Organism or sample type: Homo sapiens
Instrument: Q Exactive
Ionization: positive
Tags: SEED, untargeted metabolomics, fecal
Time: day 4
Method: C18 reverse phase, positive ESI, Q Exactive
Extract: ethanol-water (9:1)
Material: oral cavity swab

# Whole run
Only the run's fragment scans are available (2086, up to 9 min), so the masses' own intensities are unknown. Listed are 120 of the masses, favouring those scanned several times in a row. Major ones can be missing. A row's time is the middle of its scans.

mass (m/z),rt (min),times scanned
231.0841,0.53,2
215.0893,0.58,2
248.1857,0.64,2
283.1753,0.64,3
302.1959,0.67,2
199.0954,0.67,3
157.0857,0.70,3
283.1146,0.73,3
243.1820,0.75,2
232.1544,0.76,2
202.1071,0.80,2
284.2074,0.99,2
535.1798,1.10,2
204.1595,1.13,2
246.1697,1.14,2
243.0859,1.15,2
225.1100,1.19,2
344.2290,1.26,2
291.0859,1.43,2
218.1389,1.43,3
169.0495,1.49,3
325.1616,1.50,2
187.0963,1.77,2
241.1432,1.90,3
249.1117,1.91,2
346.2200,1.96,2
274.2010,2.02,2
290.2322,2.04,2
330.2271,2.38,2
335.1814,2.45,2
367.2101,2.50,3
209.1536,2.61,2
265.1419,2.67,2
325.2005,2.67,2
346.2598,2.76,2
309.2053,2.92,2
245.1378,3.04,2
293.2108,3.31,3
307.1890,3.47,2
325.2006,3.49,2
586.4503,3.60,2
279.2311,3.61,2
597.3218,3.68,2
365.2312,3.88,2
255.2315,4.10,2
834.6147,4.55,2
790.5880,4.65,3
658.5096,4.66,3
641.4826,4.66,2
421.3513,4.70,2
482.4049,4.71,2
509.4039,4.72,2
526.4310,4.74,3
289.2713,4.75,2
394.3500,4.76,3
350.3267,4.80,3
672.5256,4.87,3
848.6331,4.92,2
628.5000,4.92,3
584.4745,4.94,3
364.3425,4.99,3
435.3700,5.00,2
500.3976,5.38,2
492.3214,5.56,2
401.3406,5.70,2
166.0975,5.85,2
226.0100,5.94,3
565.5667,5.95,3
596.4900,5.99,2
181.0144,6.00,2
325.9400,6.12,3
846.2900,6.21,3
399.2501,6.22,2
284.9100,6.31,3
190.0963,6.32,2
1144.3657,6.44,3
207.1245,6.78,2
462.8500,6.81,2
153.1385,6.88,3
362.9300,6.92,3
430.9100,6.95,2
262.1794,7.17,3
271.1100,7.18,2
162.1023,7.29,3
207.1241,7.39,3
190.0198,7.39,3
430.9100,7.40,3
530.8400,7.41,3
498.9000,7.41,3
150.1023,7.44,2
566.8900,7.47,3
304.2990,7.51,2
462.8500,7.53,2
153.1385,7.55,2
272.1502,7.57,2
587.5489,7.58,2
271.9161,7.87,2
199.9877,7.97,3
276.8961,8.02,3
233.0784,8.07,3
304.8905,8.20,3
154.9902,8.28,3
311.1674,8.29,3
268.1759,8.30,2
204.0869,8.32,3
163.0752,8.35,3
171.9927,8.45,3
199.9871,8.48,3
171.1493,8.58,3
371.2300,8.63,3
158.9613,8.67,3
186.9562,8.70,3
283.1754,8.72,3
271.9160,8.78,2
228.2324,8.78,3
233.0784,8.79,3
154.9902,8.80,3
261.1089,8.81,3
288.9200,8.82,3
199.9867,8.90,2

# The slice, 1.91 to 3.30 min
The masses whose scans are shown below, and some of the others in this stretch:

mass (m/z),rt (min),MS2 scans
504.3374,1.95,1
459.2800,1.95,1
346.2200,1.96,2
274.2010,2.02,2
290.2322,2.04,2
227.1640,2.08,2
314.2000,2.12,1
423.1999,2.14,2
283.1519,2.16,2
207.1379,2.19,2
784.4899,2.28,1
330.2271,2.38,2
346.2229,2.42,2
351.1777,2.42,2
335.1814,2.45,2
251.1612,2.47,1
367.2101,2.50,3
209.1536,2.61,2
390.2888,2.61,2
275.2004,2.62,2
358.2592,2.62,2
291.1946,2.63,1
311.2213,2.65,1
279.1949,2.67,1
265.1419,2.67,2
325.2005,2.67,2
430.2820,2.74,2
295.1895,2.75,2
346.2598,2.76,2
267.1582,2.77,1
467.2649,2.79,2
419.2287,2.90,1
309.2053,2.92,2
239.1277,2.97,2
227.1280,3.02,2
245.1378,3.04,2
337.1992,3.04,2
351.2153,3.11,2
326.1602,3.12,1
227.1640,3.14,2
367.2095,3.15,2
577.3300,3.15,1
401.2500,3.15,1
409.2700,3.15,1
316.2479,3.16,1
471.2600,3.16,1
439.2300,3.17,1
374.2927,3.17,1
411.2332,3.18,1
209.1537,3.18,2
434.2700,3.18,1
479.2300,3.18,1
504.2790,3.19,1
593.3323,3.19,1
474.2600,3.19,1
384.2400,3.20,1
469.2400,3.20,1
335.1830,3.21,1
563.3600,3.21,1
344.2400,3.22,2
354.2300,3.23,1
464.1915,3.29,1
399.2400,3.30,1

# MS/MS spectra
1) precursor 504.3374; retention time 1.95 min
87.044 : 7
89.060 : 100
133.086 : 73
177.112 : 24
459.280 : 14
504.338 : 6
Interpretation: Tentatively CCOCCOCCOCCOCCOCCOCCOCCOCCOCCOCCO (C22H46O11, [M+NH4]+). Likely class: Organooxygen compounds.
Structure candidates for C22H46O11 [M+NH4]+, most likely first:
- CCOCCOCCOCCOCCOCCOCCOCCOCCOCCOCCO (0.64)
- OCCOCCOCCOCCOCCCCOCCOCCOCCOCCOCCO (0.03)
- other (0.33)
Peak assignments:
- m/z 87.044 C4H7O2+
- m/z 89.060 C4H9O2+
- m/z 133.086 C6H13O3+
- m/z 177.112 C8H17O4+
- m/z 459.280 C20H43O11+ (loss of C2H7N)
- m/z 504.338 precursor

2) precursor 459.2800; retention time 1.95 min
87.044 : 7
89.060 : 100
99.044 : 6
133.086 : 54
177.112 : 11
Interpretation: [M+H]+ of C20H42O11, probably decaethylene glycol, OCCOCCOCCOCCOCCOCCOCCOCCOCCOCCO. Likely class: Organooxygen compounds.
Structure candidates for C20H42O11 [M+H]+, most likely first:
- decaethylene glycol, OCCOCCOCCOCCOCCOCCOCCOCCOCCOCCO (0.78)
- other (0.22)
Peak assignments:
- m/z 87.044 C4H7O2+
- m/z 89.060 C4H9O2+ from *CCOCCO
- m/z 99.044 C5H7O2+
- m/z 133.086 C6H13O3+ from *CCOCCOCCO
- m/z 177.112 C8H17O4+ from *CCOCCOCCOCCO

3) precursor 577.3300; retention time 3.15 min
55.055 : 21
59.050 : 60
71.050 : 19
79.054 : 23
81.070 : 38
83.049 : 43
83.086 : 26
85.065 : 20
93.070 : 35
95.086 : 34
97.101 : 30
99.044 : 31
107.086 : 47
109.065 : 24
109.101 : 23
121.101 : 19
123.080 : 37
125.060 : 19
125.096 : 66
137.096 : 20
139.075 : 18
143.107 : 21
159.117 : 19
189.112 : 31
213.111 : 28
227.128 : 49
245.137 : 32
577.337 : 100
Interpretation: Low-mass fragments fit 159.117 C12H15+, 121.101 C9H13+, 109.101 C8H13+, 107.086 C8H11+, 97.101 C7H13+, 95.086 C7H11+, 93.070 C7H9+, 85.065 C5H9O+, 83.086 C6H11+, 83.049 C5H7O+, 81.070 C6H9+, 79.054 C6H7+, 71.050 C4H7O+, 59.050 C3H7O+, 55.055 C4H7+. Candidate ion formulas, none certain: C39H45O4+ 0.33. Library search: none.

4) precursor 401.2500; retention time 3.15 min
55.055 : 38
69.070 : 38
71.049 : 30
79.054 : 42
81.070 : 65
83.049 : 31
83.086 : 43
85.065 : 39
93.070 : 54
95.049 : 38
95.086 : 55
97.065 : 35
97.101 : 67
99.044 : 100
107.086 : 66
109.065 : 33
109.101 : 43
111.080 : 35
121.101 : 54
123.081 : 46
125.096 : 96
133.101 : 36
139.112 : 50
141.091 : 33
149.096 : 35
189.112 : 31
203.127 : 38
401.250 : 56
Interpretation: Low-mass fragments fit 133.101 C10H13+, 121.101 C9H13+, 109.101 C8H13+, 107.086 C8H11+, 97.101 C7H13+, 95.086 C7H11+, 93.070 C7H9+, 83.086 C6H11+, 81.070 C6H9+, 79.054 C6H7+, 71.049 C4H7O+, 69.070 C5H9+, 55.055 C4H7+. Candidate ion formulas, none certain: C25H37O2S+ 0.08. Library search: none.

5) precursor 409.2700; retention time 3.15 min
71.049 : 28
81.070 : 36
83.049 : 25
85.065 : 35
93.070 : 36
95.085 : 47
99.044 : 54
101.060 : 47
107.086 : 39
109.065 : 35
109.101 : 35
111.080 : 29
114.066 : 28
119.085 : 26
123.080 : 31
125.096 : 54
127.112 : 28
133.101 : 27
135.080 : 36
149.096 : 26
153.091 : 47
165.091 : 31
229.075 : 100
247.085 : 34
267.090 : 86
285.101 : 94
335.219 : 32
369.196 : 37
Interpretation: Low-mass fragments fit 149.096 C10H13O+, 133.101 C10H13+, 119.085 C9H11+, 109.101 C8H13+, 107.086 C8H11+, 95.085 C7H11+, 93.070 C7H9+, 85.065 C5H9O+, 83.049 C5H7O+, 81.070 C6H9+, 71.049 C4H7O+. Formula: undetermined. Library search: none.

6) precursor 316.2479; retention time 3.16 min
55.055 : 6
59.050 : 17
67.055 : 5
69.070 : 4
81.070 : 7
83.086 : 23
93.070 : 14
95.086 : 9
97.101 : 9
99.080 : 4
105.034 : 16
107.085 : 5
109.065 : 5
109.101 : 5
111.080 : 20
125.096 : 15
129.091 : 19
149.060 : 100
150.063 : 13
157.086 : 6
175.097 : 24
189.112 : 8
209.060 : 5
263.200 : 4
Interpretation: Composition C17H34NO4+; not identified further. A better scan would help confirm this.
Peak assignments:
- m/z 55.055 C4H7+
- m/z 59.050 C3H7O+
- m/z 67.055 C5H7+
- m/z 69.070 C5H9+
- m/z 81.070 C6H9+
- m/z 83.086 C6H11+
- m/z 93.070 C7H9+
- m/z 95.086 C7H11+
- m/z 97.101 C7H13+
- m/z 99.080 C6H11O+
- m/z 105.034 C7H5O+
- m/z 107.085 C8H11+
- m/z 109.065 C7H9O+
- m/z 109.101 C8H13+
- m/z 111.080 C7H11O+
- m/z 125.096 C8H13O+
- m/z 129.091 C7H13O2+
- m/z 149.060 C9H9O2+
- m/z 157.086 C8H13O3+
- m/z 175.097 C8H15O4+
- m/z 189.112 C9H17O4+
- m/z 263.200 C17H27O2+ (loss of 2 H2O + NH3)

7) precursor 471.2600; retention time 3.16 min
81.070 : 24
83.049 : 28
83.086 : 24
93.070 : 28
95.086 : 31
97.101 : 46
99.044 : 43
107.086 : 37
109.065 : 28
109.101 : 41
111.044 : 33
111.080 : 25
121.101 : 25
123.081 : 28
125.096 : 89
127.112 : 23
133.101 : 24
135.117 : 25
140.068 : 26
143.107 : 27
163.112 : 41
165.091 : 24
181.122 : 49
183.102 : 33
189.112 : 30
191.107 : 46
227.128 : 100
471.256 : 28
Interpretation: Best ion formula, uncertain: C24H39O9+.
Peak assignments:
- m/z 81.070 C6H9+
- m/z 83.049 C5H7O+
- m/z 83.086 C6H11+
- m/z 93.070 C7H9+
- m/z 95.086 C7H11+
- m/z 97.101 C7H13+
- m/z 99.044 C5H7O2+
- m/z 107.086 C8H11+
- m/z 109.065 C7H9O+
- m/z 109.101 C8H13+
- m/z 111.044 C6H7O2+
- m/z 111.080 C7H11O+
- m/z 121.101 C9H13+
- m/z 123.081 C8H11O+
- m/z 125.096 C8H13O+
- m/z 127.112 C8H15O+
- m/z 133.101 C10H13+
- m/z 135.117 C10H15+
- m/z 143.107 C8H15O2+
- m/z 163.112 C11H15O+
- m/z 165.091 C10H13O2+
- m/z 181.122 C11H17O2+
- m/z 183.102 C10H15O3+
- m/z 189.112 C9H17O4+
- m/z 191.107 C12H15O2+
- m/z 227.128 C12H19O4+
- m/z 471.256 precursor

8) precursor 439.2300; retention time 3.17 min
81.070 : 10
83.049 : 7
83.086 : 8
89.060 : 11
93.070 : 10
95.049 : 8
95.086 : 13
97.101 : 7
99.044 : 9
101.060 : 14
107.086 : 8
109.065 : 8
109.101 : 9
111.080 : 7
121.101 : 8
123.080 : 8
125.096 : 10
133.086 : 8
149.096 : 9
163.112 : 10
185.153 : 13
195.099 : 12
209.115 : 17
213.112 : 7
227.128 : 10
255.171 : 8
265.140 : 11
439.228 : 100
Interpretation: Likely formula C21H36O8 ([M+Na]+, ion C21H36NaO8+). A better scan would help confirm this.
Peak assignments:
- m/z 81.070 C6H9+
- m/z 83.049 C5H7O+
- m/z 83.086 C6H11+
- m/z 89.060 C4H9O2+
- m/z 93.070 C7H9+
- m/z 95.049 C6H7O+
- m/z 95.086 C7H11+
- m/z 97.101 C7H13+
- m/z 99.044 C5H7O2+
- m/z 101.060 C5H9O2+
- m/z 107.086 C8H11+
- m/z 109.065 C7H9O+
- m/z 109.101 C8H13+
- m/z 111.080 C7H11O+
- m/z 121.101 C9H13+
- m/z 123.080 C8H11O+
- m/z 125.096 C8H13O+
- m/z 133.086 C6H13O3+
- m/z 149.096 C10H13O+
- m/z 163.112 C11H15O+
- m/z 185.153 C11H21O2+
- m/z 195.099 C9H16NaO3+
- m/z 209.115 C10H18NaO3+
- m/z 213.112 C11H17O4+
- m/z 227.128 C12H19O4+
- m/z 255.171 C16H24NaO+
- m/z 265.140 C13H22NaO4+
- m/z 439.228 precursor

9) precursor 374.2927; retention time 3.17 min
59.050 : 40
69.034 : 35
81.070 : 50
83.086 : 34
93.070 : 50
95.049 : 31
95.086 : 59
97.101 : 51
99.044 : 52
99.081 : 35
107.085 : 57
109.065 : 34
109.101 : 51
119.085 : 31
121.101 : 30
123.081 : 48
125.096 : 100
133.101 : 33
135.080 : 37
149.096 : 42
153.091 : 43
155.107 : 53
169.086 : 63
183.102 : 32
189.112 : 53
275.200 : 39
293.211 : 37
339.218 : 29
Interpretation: Low-mass fragments fit 133.101 C10H13+, 121.101 C9H13+, 119.085 C9H11+, 109.101 C8H13+, 107.085 C8H11+, 97.101 C7H13+, 95.086 C7H11+, 93.070 C7H9+, 83.086 C6H11+, 81.070 C6H9+, 69.034 C4H5O+, 59.050 C3H7O+. Formula: undetermined. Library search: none.

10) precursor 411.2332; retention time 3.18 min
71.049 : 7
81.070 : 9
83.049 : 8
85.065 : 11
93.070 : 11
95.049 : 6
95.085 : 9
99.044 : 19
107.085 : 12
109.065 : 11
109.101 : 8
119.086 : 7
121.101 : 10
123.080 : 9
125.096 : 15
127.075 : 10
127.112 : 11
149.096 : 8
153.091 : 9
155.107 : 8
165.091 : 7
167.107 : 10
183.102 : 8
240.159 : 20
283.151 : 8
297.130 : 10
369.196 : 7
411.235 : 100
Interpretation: Low-mass fragments fit 149.096 C10H13O+, 121.101 C9H13+, 119.086 C9H11+, 109.101 C8H13+, 107.085 C8H11+, 95.085 C7H11+, 93.070 C7H9+, 81.070 C6H9+, 71.049 C4H7O+. Candidate ion formulas, none certain: C17H35N2O9+ 0.25. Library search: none.

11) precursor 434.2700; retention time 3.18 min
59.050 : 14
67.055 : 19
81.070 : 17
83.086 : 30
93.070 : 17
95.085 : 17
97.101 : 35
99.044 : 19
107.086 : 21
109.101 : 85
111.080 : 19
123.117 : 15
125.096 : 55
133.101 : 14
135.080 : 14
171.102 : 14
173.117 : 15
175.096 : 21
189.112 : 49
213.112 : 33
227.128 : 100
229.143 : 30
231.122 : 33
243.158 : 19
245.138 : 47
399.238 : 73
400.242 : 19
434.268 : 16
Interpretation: Low-mass fragments fit 133.101 C10H13+, 123.117 C9H15+, 109.101 C8H13+, 107.086 C8H11+, 97.101 C7H13+, 95.085 C7H11+, 93.070 C7H9+, 83.086 C6H11+, 81.070 C6H9+, 67.055 C5H7+, 59.050 C3H7O+. Formula: undetermined. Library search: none.

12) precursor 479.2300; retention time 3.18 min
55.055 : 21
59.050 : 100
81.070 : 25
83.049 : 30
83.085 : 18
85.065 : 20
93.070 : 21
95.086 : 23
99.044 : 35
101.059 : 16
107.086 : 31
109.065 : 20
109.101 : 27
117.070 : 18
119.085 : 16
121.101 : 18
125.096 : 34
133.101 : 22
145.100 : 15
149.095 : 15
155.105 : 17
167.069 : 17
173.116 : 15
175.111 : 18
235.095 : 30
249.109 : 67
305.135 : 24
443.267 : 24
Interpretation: Low-mass fragments fit 133.101 C10H13+, 121.101 C9H13+, 119.085 C9H11+, 117.070 C9H9+, 109.101 C8H13+, 107.086 C8H11+, 95.086 C7H11+, 93.070 C7H9+, 83.085 C6H11+, 83.049 C5H7O+, 81.070 C6H9+, 59.050 C3H7O+, 55.055 C4H7+. Formula: undetermined. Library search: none.

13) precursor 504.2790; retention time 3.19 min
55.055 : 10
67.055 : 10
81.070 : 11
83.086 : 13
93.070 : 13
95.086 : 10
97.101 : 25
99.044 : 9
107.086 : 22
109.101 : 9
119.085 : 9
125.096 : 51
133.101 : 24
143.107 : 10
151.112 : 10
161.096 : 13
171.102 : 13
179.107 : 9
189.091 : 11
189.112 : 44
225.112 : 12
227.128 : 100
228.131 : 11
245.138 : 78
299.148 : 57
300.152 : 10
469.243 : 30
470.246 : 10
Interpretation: Precursor loses H2O + NH3 to 469.243. Candidate ion formulas, none certain: C24H42NO10+ 0.56. Top candidate: [M+NH4]+ of C24H38O10. If C24H42NO10+: assigned product ions: 469.243 C24H37O9+, 299.148 C15H23O6+, 245.138 C12H21O5+, 227.128 C12H19O4+, 225.112 C12H17O4+, 189.112 C9H17O4+, 189.091 C12H13O2+, 179.107 C11H15O2+, 171.102 C9H15O3+, 161.096 C11H13O+, 151.112 C10H15O+, 143.107 C8H15O2+, 133.101 C10H13+, 125.096 C8H13O+, 119.085 C9H11+, 109.101 C8H13+, 107.086 C8H11+, 99.044 C5H7O2+, 97.101 C7H13+, 95.086 C7H11+, 93.070 C7H9+, 83.086 C6H11+, 81.070 C6H9+, 67.055 C5H7+, 55.055 C4H7+. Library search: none.

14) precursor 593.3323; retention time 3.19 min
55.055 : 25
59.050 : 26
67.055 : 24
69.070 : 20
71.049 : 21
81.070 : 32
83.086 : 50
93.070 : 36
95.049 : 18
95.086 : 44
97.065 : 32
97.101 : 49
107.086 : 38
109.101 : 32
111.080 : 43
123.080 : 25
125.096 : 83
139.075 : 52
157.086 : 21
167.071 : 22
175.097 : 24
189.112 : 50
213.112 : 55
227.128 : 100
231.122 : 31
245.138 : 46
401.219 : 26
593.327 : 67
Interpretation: Best ion formula, uncertain: C30H50NaO10+. This ion alone may not settle the call.
Peak assignments:
- m/z 55.055 C4H7+
- m/z 59.050 C3H7O+
- m/z 67.055 C5H7+
- m/z 69.070 C5H9+
- m/z 71.049 C4H7O+
- m/z 81.070 C6H9+
- m/z 83.086 C6H11+
- m/z 93.070 C7H9+
- m/z 95.049 C6H7O+
- m/z 95.086 C7H11+
- m/z 97.065 C6H9O+
- m/z 97.101 C7H13+
- m/z 107.086 C8H11+
- m/z 109.101 C8H13+
- m/z 111.080 C7H11O+
- m/z 123.080 C8H11O+
- m/z 125.096 C8H13O+
- m/z 139.075 C8H11O2+
- m/z 157.086 C8H13O3+
- m/z 167.071 C9H11O3+
- m/z 175.097 C8H15O4+
- m/z 189.112 C9H17O4+
- m/z 213.112 C11H17O4+
- m/z 227.128 C12H19O4+
- m/z 231.122 C11H19O5+
- m/z 245.138 C12H21O5+
- m/z 401.219 C20H33O8+
- m/z 593.327 precursor

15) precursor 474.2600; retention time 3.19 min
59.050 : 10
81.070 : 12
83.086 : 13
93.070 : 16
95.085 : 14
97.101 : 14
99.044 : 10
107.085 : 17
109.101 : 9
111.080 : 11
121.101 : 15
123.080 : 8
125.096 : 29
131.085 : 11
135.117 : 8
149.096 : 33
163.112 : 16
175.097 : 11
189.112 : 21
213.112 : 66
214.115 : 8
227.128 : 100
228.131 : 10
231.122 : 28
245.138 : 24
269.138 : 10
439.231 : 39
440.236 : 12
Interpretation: Low-mass fragments fit 135.117 C10H15+, 131.085 C10H11+, 121.101 C9H13+, 109.101 C8H13+, 107.085 C8H11+, 97.101 C7H13+, 95.085 C7H11+, 93.070 C7H9+, 83.086 C6H11+, 81.070 C6H9+, 59.050 C3H7O+. Formula: undetermined. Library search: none.

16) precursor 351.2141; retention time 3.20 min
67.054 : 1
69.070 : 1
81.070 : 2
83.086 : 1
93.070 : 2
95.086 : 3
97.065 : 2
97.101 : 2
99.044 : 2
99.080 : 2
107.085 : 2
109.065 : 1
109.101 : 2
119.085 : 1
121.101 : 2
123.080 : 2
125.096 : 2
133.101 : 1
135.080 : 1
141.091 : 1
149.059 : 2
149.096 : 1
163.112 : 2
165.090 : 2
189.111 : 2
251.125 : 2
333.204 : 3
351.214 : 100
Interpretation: Best ion formula, uncertain: C20H31O5+. A better scan would help confirm this.
Peak assignments:
- m/z 67.054 C5H7+
- m/z 69.070 C5H9+
- m/z 81.070 C6H9+
- m/z 83.086 C6H11+
- m/z 93.070 C7H9+
- m/z 95.086 C7H11+
- m/z 97.065 C6H9O+
- m/z 97.101 C7H13+
- m/z 99.044 C5H7O2+
- m/z 99.080 C6H11O+
- m/z 107.085 C8H11+
- m/z 109.065 C7H9O+
- m/z 109.101 C8H13+
- m/z 119.085 C9H11+
- m/z 121.101 C9H13+
- m/z 123.080 C8H11O+
- m/z 125.096 C8H13O+
- m/z 133.101 C10H13+
- m/z 135.080 C9H11O+
- m/z 141.091 C8H13O2+
- m/z 149.059 C9H9O2+
- m/z 149.096 C10H13O+
- m/z 163.112 C11H15O+
- m/z 165.090 C10H13O2+
- m/z 189.111 C9H17O4+
- m/z 333.204 C20H29O4+ (loss of H2O)
- m/z 351.214 precursor

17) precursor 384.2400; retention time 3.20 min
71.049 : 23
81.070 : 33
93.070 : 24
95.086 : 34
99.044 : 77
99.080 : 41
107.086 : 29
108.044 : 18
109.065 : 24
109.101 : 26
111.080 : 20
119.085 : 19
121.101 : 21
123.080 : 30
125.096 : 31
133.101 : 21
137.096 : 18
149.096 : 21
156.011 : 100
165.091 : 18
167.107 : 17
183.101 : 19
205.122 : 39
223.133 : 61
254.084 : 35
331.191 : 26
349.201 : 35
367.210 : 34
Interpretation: Likely formula C20H30O6 ([M+NH4]+, ion C20H34NO6+).
Peak assignments:
- m/z 71.049 C4H7O+
- m/z 81.070 C6H9+
- m/z 93.070 C7H9+
- m/z 95.086 C7H11+
- m/z 99.044 C5H7O2+
- m/z 99.080 C6H11O+
- m/z 107.086 C8H11+
- m/z 109.065 C7H9O+
- m/z 109.101 C8H13+
- m/z 111.080 C7H11O+
- m/z 119.085 C9H11+
- m/z 121.101 C9H13+
- m/z 123.080 C8H11O+
- m/z 125.096 C8H13O+
- m/z 133.101 C10H13+
- m/z 137.096 C9H13O+
- m/z 149.096 C10H13O+
- m/z 165.091 C10H13O2+
- m/z 167.107 C10H15O2+
- m/z 183.101 C10H15O3+
- m/z 205.122 C13H17O2+
- m/z 223.133 C13H19O3+
- m/z 331.191 C20H27O4+ (loss of 2 H2O + NH3)
- m/z 349.201 C20H29O5+ (loss of H2O + NH3)
- m/z 367.210 C20H31O6+ (loss of NH3)

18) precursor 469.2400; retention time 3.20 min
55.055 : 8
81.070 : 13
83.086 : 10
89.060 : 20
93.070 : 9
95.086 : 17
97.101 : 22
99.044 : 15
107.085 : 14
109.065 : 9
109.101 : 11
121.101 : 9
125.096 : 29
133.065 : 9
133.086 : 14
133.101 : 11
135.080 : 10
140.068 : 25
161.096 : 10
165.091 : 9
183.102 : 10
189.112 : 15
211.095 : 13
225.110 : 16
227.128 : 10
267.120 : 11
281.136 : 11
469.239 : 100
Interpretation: Best ion formula, uncertain: C22H38NaO9+.
Peak assignments:
- m/z 55.055 C4H7+
- m/z 81.070 C6H9+
- m/z 83.086 C6H11+
- m/z 89.060 C4H9O2+
- m/z 93.070 C7H9+
- m/z 95.086 C7H11+
- m/z 97.101 C7H13+
- m/z 99.044 C5H7O2+
- m/z 107.085 C8H11+
- m/z 109.065 C7H9O+
- m/z 109.101 C8H13+
- m/z 121.101 C9H13+
- m/z 125.096 C8H13O+
- m/z 133.065 C9H9O+
- m/z 133.086 C6H13O3+
- m/z 133.101 C10H13+
- m/z 135.080 C9H11O+
- m/z 161.096 C11H13O+
- m/z 165.091 C10H13O2+
- m/z 183.102 C10H15O3+
- m/z 189.112 C9H17O4+
- m/z 211.095 C9H16NaO4+
- m/z 225.110 C10H18NaO4+
- m/z 227.128 C12H19O4+
- m/z 267.120 C12H20NaO5+
- m/z 281.136 C13H22NaO5+
- m/z 469.239 precursor

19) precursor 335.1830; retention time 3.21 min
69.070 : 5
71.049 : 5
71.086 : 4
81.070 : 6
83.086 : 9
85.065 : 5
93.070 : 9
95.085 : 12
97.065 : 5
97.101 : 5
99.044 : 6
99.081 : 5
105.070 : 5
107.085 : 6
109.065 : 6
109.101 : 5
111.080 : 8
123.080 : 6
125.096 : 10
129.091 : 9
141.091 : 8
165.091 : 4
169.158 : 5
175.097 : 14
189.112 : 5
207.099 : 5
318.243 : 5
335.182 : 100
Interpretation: Likely formula C17H28O5 ([M+Na]+, ion C17H28NaO5+).
Peak assignments:
- m/z 69.070 C5H9+
- m/z 71.049 C4H7O+
- m/z 71.086 C5H11+
- m/z 81.070 C6H9+
- m/z 83.086 C6H11+
- m/z 85.065 C5H9O+
- m/z 93.070 C7H9+
- m/z 95.085 C7H11+
- m/z 97.065 C6H9O+
- m/z 97.101 C7H13+
- m/z 99.044 C5H7O2+
- m/z 99.081 C6H11O+
- m/z 105.070 C8H9+
- m/z 107.085 C8H11+
- m/z 109.065 C7H9O+
- m/z 109.101 C8H13+
- m/z 111.080 C7H11O+
- m/z 123.080 C8H11O+
- m/z 125.096 C8H13O+
- m/z 129.091 C7H13O2+
- m/z 141.091 C8H13O2+
- m/z 165.091 C10H13O2+
- m/z 169.158 C11H21O+
- m/z 175.097 C8H15O4+
- m/z 189.112 C9H17O4+
- m/z 207.099 C10H16NaO3+
- m/z 335.182 precursor

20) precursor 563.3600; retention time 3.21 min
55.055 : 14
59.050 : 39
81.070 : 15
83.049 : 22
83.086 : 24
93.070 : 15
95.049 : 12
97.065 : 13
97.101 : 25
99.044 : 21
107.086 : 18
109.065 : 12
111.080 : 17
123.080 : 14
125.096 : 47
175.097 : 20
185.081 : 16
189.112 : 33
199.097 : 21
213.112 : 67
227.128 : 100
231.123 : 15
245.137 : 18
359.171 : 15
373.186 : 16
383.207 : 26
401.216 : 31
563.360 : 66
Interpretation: Low-mass fragments fit 109.065 C7H9O+, 107.086 C8H11+, 97.101 C7H13+, 93.070 C7H9+, 83.086 C6H11+, 81.070 C6H9+, 59.050 C3H7O+, 55.055 C4H7+. Candidate ion formulas, none certain: C32H51O8+ 0.23. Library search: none.

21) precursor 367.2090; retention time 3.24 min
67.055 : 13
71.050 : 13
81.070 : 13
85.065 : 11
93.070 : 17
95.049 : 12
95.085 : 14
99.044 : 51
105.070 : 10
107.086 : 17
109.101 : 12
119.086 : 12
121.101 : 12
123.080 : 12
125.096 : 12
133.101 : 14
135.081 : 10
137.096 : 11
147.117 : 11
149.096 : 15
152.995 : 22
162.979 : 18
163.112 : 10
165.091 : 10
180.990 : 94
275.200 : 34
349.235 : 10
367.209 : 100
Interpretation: Best ion formula, uncertain: C20H31O6+. A better scan would help confirm this.
Peak assignments:
- m/z 67.055 C5H7+
- m/z 71.050 C4H7O+
- m/z 81.070 C6H9+
- m/z 85.065 C5H9O+
- m/z 93.070 C7H9+
- m/z 95.049 C6H7O+
- m/z 95.085 C7H11+
- m/z 99.044 C5H7O2+
- m/z 105.070 C8H9+
- m/z 107.086 C8H11+
- m/z 109.101 C8H13+
- m/z 119.086 C9H11+
- m/z 121.101 C9H13+
- m/z 123.080 C8H11O+
- m/z 125.096 C8H13O+
- m/z 133.101 C10H13+
- m/z 135.081 C9H11O+
- m/z 137.096 C9H13O+
- m/z 147.117 C11H15+
- m/z 149.096 C10H13O+
- m/z 163.112 C11H15O+
- m/z 165.091 C10H13O2+
- m/z 275.200 C18H27O2+ (loss of C2H4O4)
- m/z 367.209 precursor

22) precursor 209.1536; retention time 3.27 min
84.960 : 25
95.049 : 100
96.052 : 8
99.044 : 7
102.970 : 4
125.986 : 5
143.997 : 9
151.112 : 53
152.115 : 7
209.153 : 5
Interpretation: Likely formula C13H20O2 ([M+H]+, ion C13H21O2+).
Peak assignments:
- m/z 95.049 C6H7O+
- m/z 99.044 C5H7O2+
- m/z 151.112 C10H15O+ (loss of C3H6O)
- m/z 209.153 precursor

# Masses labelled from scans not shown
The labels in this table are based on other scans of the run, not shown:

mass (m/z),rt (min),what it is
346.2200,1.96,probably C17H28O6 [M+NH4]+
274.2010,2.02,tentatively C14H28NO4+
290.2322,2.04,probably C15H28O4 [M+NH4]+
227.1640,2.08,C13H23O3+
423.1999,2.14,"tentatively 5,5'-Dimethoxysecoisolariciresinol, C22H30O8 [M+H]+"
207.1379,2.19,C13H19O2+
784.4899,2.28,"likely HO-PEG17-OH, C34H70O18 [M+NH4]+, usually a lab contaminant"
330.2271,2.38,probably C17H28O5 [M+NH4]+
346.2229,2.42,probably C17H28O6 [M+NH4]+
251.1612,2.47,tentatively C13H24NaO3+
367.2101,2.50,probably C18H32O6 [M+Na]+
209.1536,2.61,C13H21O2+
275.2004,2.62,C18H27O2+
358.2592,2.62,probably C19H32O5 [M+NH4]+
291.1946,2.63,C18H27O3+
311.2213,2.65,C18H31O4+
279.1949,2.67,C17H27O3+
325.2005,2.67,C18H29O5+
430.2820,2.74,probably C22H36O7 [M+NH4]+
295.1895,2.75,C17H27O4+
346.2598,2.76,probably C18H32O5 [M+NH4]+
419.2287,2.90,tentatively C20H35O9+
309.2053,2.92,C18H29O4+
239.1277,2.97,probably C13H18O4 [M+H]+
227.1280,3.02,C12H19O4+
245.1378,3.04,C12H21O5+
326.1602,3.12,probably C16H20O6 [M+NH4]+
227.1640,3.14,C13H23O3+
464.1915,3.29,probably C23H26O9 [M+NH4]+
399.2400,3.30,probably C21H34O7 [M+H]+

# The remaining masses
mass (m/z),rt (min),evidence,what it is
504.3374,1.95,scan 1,"tentatively CCOCCOCCOCCOCCOCCOCCOCCOCCOCCOCCO, C22H46O11 [M+NH4]+, usually a lab contaminant"
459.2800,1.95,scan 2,"likely decaethylene glycol, C20H42O11 [M+H]+, usually a lab contaminant"
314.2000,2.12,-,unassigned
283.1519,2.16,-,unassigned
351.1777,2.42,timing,probably [M+Na]+ of the molecule that gives 346.2229 (C17H28O6)
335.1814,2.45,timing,probably [M+Na]+ of the molecule that gives 330.2271 (C17H28O5)
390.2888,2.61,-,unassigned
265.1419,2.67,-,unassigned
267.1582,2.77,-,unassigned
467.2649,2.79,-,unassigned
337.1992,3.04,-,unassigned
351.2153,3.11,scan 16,tentatively C20H31O5+
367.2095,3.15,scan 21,tentatively C20H31O6+
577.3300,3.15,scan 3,unassigned
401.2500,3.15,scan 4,unassigned
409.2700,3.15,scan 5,unassigned
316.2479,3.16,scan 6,probably C17H34NO4+
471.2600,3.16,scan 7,tentatively C24H39O9+
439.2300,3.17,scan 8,probably C21H36O8 [M+Na]+
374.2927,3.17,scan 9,unassigned
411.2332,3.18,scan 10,unassigned
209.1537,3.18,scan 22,probably C13H20O2 [M+H]+
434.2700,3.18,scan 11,unassigned
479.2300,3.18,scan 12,unassigned
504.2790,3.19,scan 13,unassigned
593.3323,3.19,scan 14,tentatively C30H50NaO10+
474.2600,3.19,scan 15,unassigned
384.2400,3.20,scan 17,probably C20H30O6 [M+NH4]+
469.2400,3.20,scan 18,tentatively C22H38NaO9+
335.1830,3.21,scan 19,probably C17H28O5 [M+Na]+
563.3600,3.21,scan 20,unassigned
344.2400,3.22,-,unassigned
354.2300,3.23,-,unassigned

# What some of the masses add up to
- At 2.38 min, 2 masses probably come from one molecule, C17H28O5: 330.2271 [M+NH4]+ and 335.1814 [M+Na]+.
- At 2.42 min, 2 masses probably come from one molecule, C17H28O6: 346.2229 [M+NH4]+ and 351.1777 [M+Na]+.